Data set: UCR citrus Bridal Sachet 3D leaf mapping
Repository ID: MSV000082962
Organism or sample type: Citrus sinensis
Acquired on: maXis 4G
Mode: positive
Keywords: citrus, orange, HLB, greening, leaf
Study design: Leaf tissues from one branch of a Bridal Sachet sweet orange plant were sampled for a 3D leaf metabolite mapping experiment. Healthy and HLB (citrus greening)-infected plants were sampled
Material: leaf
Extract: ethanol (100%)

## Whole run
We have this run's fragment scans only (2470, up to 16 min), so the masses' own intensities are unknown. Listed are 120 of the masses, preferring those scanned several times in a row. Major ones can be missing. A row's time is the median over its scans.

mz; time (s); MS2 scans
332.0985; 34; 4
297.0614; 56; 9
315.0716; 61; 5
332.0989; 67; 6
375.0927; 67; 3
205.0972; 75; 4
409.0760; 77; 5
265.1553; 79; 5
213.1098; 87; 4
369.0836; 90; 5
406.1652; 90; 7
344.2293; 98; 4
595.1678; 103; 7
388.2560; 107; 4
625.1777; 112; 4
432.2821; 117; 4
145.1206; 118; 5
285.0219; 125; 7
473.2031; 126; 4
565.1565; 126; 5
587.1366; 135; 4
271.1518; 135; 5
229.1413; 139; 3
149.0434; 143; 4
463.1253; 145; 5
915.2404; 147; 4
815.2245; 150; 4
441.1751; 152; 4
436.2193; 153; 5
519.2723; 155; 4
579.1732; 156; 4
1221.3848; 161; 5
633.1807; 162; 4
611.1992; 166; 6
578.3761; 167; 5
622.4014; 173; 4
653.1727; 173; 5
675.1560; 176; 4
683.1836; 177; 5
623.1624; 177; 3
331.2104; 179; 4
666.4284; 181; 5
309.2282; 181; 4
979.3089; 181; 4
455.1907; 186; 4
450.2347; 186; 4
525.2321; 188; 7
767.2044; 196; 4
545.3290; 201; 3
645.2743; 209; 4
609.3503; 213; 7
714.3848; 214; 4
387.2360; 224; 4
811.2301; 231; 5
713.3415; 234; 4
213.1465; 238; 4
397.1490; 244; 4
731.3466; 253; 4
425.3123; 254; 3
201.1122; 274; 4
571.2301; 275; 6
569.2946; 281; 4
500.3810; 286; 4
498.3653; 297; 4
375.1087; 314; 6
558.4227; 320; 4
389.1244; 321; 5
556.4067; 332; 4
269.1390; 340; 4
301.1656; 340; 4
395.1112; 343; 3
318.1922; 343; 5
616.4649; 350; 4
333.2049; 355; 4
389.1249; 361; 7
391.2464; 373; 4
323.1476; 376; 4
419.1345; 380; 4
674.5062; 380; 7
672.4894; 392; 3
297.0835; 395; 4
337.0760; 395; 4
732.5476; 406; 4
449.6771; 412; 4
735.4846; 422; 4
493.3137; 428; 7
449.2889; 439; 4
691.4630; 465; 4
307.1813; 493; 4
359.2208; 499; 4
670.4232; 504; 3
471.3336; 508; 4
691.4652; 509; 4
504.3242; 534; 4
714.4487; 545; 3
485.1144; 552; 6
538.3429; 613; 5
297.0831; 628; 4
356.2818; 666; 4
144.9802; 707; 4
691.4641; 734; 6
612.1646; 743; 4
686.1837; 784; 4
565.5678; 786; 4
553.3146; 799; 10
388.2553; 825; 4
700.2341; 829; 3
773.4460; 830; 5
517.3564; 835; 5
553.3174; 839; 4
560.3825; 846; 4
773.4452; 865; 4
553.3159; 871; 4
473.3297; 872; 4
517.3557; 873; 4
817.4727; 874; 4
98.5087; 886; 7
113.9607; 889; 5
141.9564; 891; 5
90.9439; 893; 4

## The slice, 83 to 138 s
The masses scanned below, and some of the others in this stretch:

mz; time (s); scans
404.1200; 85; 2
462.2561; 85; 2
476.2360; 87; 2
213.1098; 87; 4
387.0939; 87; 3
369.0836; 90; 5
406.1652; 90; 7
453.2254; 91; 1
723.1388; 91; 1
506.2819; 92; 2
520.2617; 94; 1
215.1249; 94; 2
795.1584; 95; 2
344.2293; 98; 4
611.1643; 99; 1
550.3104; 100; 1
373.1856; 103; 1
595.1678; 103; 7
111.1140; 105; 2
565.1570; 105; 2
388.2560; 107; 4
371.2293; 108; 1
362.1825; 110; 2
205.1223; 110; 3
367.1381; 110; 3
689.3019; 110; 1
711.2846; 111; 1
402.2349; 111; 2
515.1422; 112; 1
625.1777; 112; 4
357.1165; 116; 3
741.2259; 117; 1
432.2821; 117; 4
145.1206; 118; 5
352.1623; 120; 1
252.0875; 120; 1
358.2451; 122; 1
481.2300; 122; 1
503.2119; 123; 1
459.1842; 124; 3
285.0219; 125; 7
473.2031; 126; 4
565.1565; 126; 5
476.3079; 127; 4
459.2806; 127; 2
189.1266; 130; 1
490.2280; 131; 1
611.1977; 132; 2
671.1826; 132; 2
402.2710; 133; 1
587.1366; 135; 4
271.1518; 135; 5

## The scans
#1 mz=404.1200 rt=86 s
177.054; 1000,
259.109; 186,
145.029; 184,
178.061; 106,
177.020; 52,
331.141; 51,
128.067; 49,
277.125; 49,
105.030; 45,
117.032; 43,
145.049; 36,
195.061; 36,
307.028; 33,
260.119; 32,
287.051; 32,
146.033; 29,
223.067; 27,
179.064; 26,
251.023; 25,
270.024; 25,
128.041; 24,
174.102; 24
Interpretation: [M+NH4]+ of C16H18O11, probably O-Feruloylgalactaric acid, COc1cc(C=CC(=O)OC(C(=O)O)C(O)C(O)C(O)C(=O)O)ccc1O.
Assigned peaks: 177.054: C10H9O3+ feruloyl acylium; 145.029: C9H5O2+; 117.032: C8H5O+
Structure candidates for C16H18O11 [M+NH4]+, most likely first: O-Feruloylgalactaric acid, COc1cc(C=CC(=O)OC(C(=O)O)C(O)C(O)C(O)C(=O)O)ccc1O, p=0.76; not listed, p=0.24

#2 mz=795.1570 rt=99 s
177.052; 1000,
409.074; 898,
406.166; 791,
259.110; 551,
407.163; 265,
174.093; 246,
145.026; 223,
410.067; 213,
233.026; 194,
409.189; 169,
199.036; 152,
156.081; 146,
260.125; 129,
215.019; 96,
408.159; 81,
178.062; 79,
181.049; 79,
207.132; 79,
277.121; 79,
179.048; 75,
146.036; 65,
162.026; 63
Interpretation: [2M+Na]+ of C16H18O11; best candidate, uncertain: O-Feruloylgalactaric acid, COc1cc(C=CC(=O)OC(C(=O)O)C(O)C(O)C(O)C(=O)O)ccc1O. This ion alone may not settle the call.
Assigned peaks: 233.026: C6H10NaO8+; 215.019: C8H7O7+; 199.036: C10H8NaO3+; 181.049: C9H9O4+; 179.048: C13H7O+; 177.052: C8H10NaO3+; 145.026: C7H6NaO2+

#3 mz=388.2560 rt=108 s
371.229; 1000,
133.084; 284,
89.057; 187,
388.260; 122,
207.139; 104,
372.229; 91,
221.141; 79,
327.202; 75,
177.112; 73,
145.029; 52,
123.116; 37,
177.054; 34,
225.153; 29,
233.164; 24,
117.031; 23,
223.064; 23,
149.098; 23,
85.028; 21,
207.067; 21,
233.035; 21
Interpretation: Tentatively Octaethylene glycol, OCCOCCOCCOCCOCCOCCOCCOCCO or a related isomer (C16H34O9, [M+NH4]+).
Assigned peaks: 371.229: C16H35O9+ (NH3 lost); 327.202: C14H31O8+ (C2H7NO lost); 207.139: C13H19O2+; 177.112: C8H17O4+; 145.029: C9H5O2+
Structure candidates for C16H34O9 [M+NH4]+, most likely first: Octaethylene glycol, OCCOCCOCCOCCOCCOCCOCCOCCO, p=0.42; not listed, p=0.58

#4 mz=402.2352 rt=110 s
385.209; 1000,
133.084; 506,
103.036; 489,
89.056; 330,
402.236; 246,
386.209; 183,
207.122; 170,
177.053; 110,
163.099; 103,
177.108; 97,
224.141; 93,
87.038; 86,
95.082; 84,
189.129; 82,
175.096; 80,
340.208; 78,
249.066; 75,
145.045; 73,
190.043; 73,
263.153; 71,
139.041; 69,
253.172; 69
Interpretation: Tentative composition C20H33N3NaO4+.
Assigned peaks: 402.236: precursor; 385.209: C20H30N2NaO4+ (NH3 lost); 263.153: C18H19N2+; 175.096: C8H15O4+

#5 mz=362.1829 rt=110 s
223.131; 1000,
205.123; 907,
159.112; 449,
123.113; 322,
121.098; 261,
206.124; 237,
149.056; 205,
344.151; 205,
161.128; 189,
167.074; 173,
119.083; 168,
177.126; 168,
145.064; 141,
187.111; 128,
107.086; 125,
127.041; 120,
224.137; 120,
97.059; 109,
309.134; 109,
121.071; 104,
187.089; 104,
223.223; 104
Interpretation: Tentative composition C16H28NO8+. This ion alone may not settle the call.

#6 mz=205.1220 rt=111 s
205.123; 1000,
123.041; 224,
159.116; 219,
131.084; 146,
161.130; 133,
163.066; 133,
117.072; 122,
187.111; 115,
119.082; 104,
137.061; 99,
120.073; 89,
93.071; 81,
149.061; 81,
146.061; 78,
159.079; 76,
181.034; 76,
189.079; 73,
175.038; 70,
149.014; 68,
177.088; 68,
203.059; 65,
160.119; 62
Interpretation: Ion formula C13H17O2+; adduct and structure open.

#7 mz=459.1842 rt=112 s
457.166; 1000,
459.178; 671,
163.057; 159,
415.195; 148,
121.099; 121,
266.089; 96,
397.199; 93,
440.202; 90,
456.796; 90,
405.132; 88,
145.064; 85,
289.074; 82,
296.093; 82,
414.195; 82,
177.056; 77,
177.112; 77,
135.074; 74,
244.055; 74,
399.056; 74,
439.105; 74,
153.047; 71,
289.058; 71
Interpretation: Neutral losses: CO2 to 415.195.

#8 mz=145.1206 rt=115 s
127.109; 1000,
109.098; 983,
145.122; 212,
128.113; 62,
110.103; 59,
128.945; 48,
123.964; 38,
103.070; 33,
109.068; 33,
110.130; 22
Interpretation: Neutral losses: H2O to 127.109, 2 H2O to 109.098.

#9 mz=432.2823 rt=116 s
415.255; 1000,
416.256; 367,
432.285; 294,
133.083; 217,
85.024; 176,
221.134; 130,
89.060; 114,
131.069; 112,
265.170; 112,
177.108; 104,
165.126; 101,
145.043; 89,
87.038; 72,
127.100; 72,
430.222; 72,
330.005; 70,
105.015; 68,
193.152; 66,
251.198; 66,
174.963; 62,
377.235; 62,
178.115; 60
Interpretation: [M+NH4]+ of C18H38O10, probably Nonaethylene glycol, OCCOCCOCCOCCOCCOCCOCCOCCOCCO. A better scan would help confirm this.
Assigned peaks: 415.255: C18H39O10+ (NH3 lost); 251.198: C16H27O2+; 165.126: C11H17O+; 131.069: C6H11O3+; 89.060: C4H9O2+ (piece *CCOCCO)
Structure candidates for C18H38O10 [M+NH4]+, most likely first: Nonaethylene glycol, OCCOCCOCCOCCOCCOCCOCCOCCOCCO, p=0.80; not listed, p=0.20

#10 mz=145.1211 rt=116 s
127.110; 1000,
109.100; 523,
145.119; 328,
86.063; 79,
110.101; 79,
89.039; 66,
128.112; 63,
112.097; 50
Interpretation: Likely formula C8H16O2 ([M+H]+, ion C8H17O2+).
Assigned peaks: 127.110: C8H15O+ (H2O lost); 109.100: C8H13+ (2 H2O lost)
Structure candidates for C8H16O2 [M+H]+, most likely first: Tetrahydro-2,5-dimethyl-2H-pyranmethanol, CC1CCC(C)(CO)OC1, p=0.13; not listed, p=0.87

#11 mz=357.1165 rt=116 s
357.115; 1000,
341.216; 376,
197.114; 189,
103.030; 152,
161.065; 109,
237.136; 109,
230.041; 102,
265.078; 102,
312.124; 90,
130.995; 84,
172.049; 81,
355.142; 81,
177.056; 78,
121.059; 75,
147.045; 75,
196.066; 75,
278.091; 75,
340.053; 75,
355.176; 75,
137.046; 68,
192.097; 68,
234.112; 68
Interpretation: Tentative composition C16H21O9+. Possibly formed in the source.

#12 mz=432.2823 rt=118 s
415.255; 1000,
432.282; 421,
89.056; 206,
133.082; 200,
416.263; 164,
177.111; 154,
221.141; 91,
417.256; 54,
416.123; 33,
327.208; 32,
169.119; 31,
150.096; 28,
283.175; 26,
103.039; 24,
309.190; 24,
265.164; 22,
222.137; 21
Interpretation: [M+NH4]+ of C18H38O10, probably Nonaethylene glycol, OCCOCCOCCOCCOCCOCCOCCOCCOCCO. A better scan would help confirm this.
Assigned peaks: 432.282: precursor; 415.255: C18H39O10+ (NH3 lost); 177.111: C8H17O4+ (piece *CCOCCOCCOCCO)
Structure candidates for C18H38O10 [M+NH4]+, most likely first: Nonaethylene glycol, OCCOCCOCCOCCOCCOCCOCCOCCOCCO, p=0.81; not listed, p=0.19

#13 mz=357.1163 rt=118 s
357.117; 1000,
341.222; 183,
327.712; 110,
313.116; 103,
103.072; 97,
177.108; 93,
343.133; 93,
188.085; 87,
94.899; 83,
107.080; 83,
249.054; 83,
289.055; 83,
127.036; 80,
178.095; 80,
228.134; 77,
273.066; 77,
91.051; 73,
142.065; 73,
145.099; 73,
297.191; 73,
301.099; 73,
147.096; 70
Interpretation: Ion formula C14H22NaO9+; adduct and structure open. This ion alone may not settle the call.

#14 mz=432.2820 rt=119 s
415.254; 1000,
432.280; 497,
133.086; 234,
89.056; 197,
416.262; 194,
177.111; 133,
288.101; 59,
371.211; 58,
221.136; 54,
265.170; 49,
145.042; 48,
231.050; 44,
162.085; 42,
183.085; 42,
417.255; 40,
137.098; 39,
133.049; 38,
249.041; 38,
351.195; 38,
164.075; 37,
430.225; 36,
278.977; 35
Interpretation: [M+NH4]+ of C18H38O10, probably Nonaethylene glycol, OCCOCCOCCOCCOCCOCCOCCOCCOCCO. Likely class: Organooxygen compounds.
Assigned peaks: 432.280: precursor; 415.254: C18H39O10+ (NH3 lost); 221.136: C10H21O5+ (piece *CCOCCOCCOCCOCCO); 183.085: C6H15O6+; 177.111: C8H17O4+ (piece *CCOCCOCCOCCO); 133.086: C6H13O3+ (piece *CCOCCOCCO)
Structure candidates for C18H38O10 [M+NH4]+, most likely first: Nonaethylene glycol, OCCOCCOCCOCCOCCOCCOCCOCCOCCO, p=0.82; not listed, p=0.18

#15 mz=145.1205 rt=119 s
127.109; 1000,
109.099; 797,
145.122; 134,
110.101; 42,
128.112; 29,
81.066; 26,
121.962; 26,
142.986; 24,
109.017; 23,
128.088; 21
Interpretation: Neutral losses: H2O to 127.109, 2 H2O to 109.099.

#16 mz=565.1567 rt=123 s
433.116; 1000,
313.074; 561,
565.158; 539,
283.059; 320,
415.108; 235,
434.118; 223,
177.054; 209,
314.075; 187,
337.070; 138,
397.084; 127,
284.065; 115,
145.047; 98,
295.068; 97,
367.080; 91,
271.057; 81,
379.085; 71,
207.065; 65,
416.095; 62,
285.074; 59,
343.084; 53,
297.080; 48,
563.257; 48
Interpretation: Ion formula C26H29O14+; adduct and structure open.
Assigned peaks: 565.158: precursor; 415.108: C14H23O14+ (C12H6 lost); 379.085: C14H19O12+ (C12H10O2 lost); 367.080: C20H15O7+ (C6H14O7 lost); 343.084: C11H19O12+; 337.070: C19H13O6+; 313.074: C10H17O11+; 297.080: C10H17O10+; 285.074: C16H13O5+; 283.059: C16H11O5+; 271.057: C15H11O5+; 207.065: C11H11O4+; 177.054: C10H9O3+

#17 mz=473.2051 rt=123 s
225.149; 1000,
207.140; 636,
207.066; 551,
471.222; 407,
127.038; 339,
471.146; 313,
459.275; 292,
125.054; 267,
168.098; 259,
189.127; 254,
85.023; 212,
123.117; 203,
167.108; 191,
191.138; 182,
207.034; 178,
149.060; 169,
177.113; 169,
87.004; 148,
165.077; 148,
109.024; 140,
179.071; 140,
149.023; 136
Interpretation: Tentative composition C22H33O11+. A better scan would help confirm this.

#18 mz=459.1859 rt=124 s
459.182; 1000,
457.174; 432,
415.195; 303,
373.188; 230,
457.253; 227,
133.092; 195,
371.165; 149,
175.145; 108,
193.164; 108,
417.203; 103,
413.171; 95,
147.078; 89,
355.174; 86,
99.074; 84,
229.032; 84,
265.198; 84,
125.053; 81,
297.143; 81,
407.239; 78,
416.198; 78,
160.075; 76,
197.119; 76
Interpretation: Neutral losses: CO2 to 415.195.

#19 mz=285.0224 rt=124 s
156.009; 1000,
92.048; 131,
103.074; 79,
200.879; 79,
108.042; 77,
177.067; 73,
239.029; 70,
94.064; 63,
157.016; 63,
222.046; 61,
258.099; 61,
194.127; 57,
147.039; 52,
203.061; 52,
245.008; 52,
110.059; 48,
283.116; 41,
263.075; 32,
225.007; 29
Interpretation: [M+H]+ of C10H9ClN4O2S, probably Sulfachloropyridazine, Nc1ccc(S(=O)(=O)Nc2ccc(Cl)nn2)cc1.
Assigned peaks: 177.067: C9H9N2O2+ (CHClN2S lost); 110.059: C6H8NO+ (C4H2ClN3OS lost); 94.064: C6H8N+ (piece *c1ccc(N)cc1); 92.048: C6H6N+ (piece *c1ccc(N)cc1)
Structure candidates for C10H9ClN4O2S [M+H]+, most likely first: Sulfachloropyridazine, Nc1ccc(S(=O)(=O)Nc2ccc(Cl)nn2)cc1, p=0.86; Sulfaclozine, Nc1ccc(S(=O)(=O)Nc2cncc(Cl)n2)cc1, p=0.04; not listed, p=0.10

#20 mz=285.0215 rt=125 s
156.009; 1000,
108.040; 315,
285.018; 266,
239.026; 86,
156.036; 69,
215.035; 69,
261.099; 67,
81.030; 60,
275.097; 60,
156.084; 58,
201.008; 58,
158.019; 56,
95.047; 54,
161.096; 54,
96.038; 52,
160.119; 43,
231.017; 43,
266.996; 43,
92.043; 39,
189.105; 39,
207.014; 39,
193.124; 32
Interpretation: Tentatively Sulfachloropyridazine, Nc1ccc(S(=O)(=O)Nc2ccc(Cl)nn2)cc1 or a related isomer (C10H9ClN4O2S, [M+H]+). Likely class: Benzene and substituted derivatives.
Structure candidates for C10H9ClN4O2S [M+H]+, most likely first: Sulfachloropyridazine, Nc1ccc(S(=O)(=O)Nc2ccc(Cl)nn2)cc1, p=0.39; Sulfaclozine, Nc1ccc(S(=O)(=O)Nc2cncc(Cl)n2)cc1, p=0.13; not listed, p=0.48

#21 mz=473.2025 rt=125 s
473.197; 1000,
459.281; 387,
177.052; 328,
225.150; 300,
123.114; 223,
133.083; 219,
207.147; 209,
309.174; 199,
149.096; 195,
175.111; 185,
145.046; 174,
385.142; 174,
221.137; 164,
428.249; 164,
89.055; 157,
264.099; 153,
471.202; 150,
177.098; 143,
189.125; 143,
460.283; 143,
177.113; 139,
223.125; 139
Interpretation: Tentative composition C22H33O11+. A better scan would help confirm this. Much of the strong signal is not assigned to this ion.

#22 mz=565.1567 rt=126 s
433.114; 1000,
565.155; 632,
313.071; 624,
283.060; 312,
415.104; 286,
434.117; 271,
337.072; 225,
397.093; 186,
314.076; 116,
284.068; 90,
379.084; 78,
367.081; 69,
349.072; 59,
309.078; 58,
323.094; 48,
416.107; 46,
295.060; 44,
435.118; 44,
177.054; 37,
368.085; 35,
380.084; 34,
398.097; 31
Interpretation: Likely formula C26H28O14 ([M+H]+, ion C26H29O14+).
Assigned peaks: 565.155: precursor; 433.114: C21H21O10+ (C5H8O4 lost); 379.084: C14H19O12+ (C12H10O2 lost); 367.081: C20H15O7+ (C6H14O7 lost); 349.072: C13H17O11+; 323.094: C12H19O10+; 313.071: C17H13O6+; 309.078: C11H17O10+; 295.060: C17H11O5+; 283.060: C16H11O5+
Structure candidates for C26H28O14 [M+H]+, most likely first: Isovitexin 2''-O-arabinoside, O=c1cc(-c2ccc(O)cc2)oc2cc(O)c(C3OC(CO)C(O)C(O)C3OC3OCC(O)C(O)C3O)c(O)c12, p=0.10; O=c1cc(-c2ccc(O)cc2)oc2c(C3OC(CO)C(O)C(O)C3OC3OCC(O)C(O)C3O)c(O)cc(O)c12, p=0.06; O=c1cc(-c2ccc(O)cc2)oc2c(C3OC(CO)C(O)C(O)C3OC3OC(CO)C(O)C3O)c(O)cc(O)c12, p=0.04; not listed, p=0.80

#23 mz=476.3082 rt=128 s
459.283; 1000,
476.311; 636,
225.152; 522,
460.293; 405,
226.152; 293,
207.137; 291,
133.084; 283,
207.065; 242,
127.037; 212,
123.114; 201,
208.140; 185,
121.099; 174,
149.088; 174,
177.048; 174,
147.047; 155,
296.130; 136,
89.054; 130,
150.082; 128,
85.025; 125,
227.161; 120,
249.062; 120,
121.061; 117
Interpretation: Formula candidates: C24H43N3NaO5+ 0.22. Neutral losses: NH3 to 459.283.

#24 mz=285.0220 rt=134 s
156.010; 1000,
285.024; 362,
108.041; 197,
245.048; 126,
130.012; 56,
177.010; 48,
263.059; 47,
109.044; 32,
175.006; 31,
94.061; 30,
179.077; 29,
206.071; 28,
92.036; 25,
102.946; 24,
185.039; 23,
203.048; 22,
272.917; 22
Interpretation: [M+H]+ of C10H9ClN4O2S; best candidate, uncertain: Sulfaclozine, Nc1ccc(S(=O)(=O)Nc2cncc(Cl)n2)cc1.
Assigned peaks: 177.010: C8H5N2OS+ (C2H5ClN2O lost); 156.010: C6H6NO2S+ (C4H4ClN3 lost)
Structure candidates for C10H9ClN4O2S [M+H]+, most likely first: Sulfaclozine, Nc1ccc(S(=O)(=O)Nc2cncc(Cl)n2)cc1, p=0.58; Sulfachloropyridazine, Nc1ccc(S(=O)(=O)Nc2ccc(Cl)nn2)cc1, p=0.26; sulfachlorpyrazine, Nc1ccc(S(=O)(=O)Nc2cnc(Cl)cn2)cc1, p=0.03; not listed, p=0.13

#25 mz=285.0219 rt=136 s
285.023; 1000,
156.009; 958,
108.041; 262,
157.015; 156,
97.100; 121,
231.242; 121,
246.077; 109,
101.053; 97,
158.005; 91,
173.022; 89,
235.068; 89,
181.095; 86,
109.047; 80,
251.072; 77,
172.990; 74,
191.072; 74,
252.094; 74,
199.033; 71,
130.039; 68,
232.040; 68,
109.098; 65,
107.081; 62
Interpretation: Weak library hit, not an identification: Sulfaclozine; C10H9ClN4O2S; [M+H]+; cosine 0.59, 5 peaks.

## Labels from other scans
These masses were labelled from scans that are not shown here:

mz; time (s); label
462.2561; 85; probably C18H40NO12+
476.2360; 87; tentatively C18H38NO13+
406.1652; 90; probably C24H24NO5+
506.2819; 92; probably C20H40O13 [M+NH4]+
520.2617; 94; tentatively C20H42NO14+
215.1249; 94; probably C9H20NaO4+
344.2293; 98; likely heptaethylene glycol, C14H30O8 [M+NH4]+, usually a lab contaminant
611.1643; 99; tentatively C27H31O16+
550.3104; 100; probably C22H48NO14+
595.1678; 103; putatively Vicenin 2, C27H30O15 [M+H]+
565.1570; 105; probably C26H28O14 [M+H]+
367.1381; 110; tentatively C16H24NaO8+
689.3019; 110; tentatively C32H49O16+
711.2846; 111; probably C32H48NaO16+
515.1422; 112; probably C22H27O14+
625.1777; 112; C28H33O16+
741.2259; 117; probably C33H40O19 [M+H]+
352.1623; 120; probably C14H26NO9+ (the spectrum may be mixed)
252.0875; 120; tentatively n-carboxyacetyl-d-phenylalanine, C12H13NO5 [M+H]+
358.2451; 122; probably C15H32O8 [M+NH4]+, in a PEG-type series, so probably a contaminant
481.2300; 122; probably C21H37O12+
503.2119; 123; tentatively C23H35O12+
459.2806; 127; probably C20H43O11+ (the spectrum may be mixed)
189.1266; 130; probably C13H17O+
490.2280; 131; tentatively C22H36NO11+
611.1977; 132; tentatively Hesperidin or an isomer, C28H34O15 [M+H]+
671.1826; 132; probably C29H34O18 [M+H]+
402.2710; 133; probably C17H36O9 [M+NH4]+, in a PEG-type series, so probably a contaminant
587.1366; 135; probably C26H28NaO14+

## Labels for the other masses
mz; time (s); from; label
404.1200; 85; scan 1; likely O-Feruloylgalactaric acid, C16H18O11 [M+NH4]+
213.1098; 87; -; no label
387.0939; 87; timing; probably [M+H]+ of the molecule that gives 404.1200 (likely O-Feruloylgalactaric acid)
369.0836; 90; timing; probably [M+H-H2O]+ of the molecule that gives 404.1200 (likely O-Feruloylgalactaric acid)
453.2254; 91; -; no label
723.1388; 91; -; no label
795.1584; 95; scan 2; tentatively O-Feruloylgalactaric acid, C16H18O11 [2M+Na]+
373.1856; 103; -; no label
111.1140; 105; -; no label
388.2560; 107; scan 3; tentatively Octaethylene glycol or an isomer, C16H34O9 [M+NH4]+, usually a lab contaminant
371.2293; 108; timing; probably [M+H]+ of the molecule that gives 388.2560 (tentatively Octaethylene glycol or an isomer), usually a lab contaminant
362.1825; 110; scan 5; tentatively C16H28NO8+
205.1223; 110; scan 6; probably C13H17O2+
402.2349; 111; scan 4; tentatively C20H33N3NaO4+
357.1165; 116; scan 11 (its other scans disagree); tentatively C16H21O9+
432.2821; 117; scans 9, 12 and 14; likely Nonaethylene glycol, C18H38O10 [M+NH4]+, usually a lab contaminant
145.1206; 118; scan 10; probably C8H16O2 [M+H]+
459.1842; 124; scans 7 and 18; no label
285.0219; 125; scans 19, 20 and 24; likely Sulfachloropyridazine, C10H9ClN4O2S [M+H]+, often an added standard
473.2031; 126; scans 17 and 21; tentatively C22H33O11+
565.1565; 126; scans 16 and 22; probably C26H28O14 [M+H]+
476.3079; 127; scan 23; no label
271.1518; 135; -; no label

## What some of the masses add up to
- At 85 s, 3 masses probably come from one molecule, likely O-Feruloylgalactaric acid (C16H18O11): 404.1200 [M+NH4]+, 387.0939 [M+H]+ and 369.0836 [M+H-H2O]+.
- At 107 s, 2 masses probably come from one molecule, tentatively Octaethylene glycol or an isomer (C16H34O9), usually a lab contaminant: 388.2560 [M+NH4]+ and 371.2293 [M+H]+.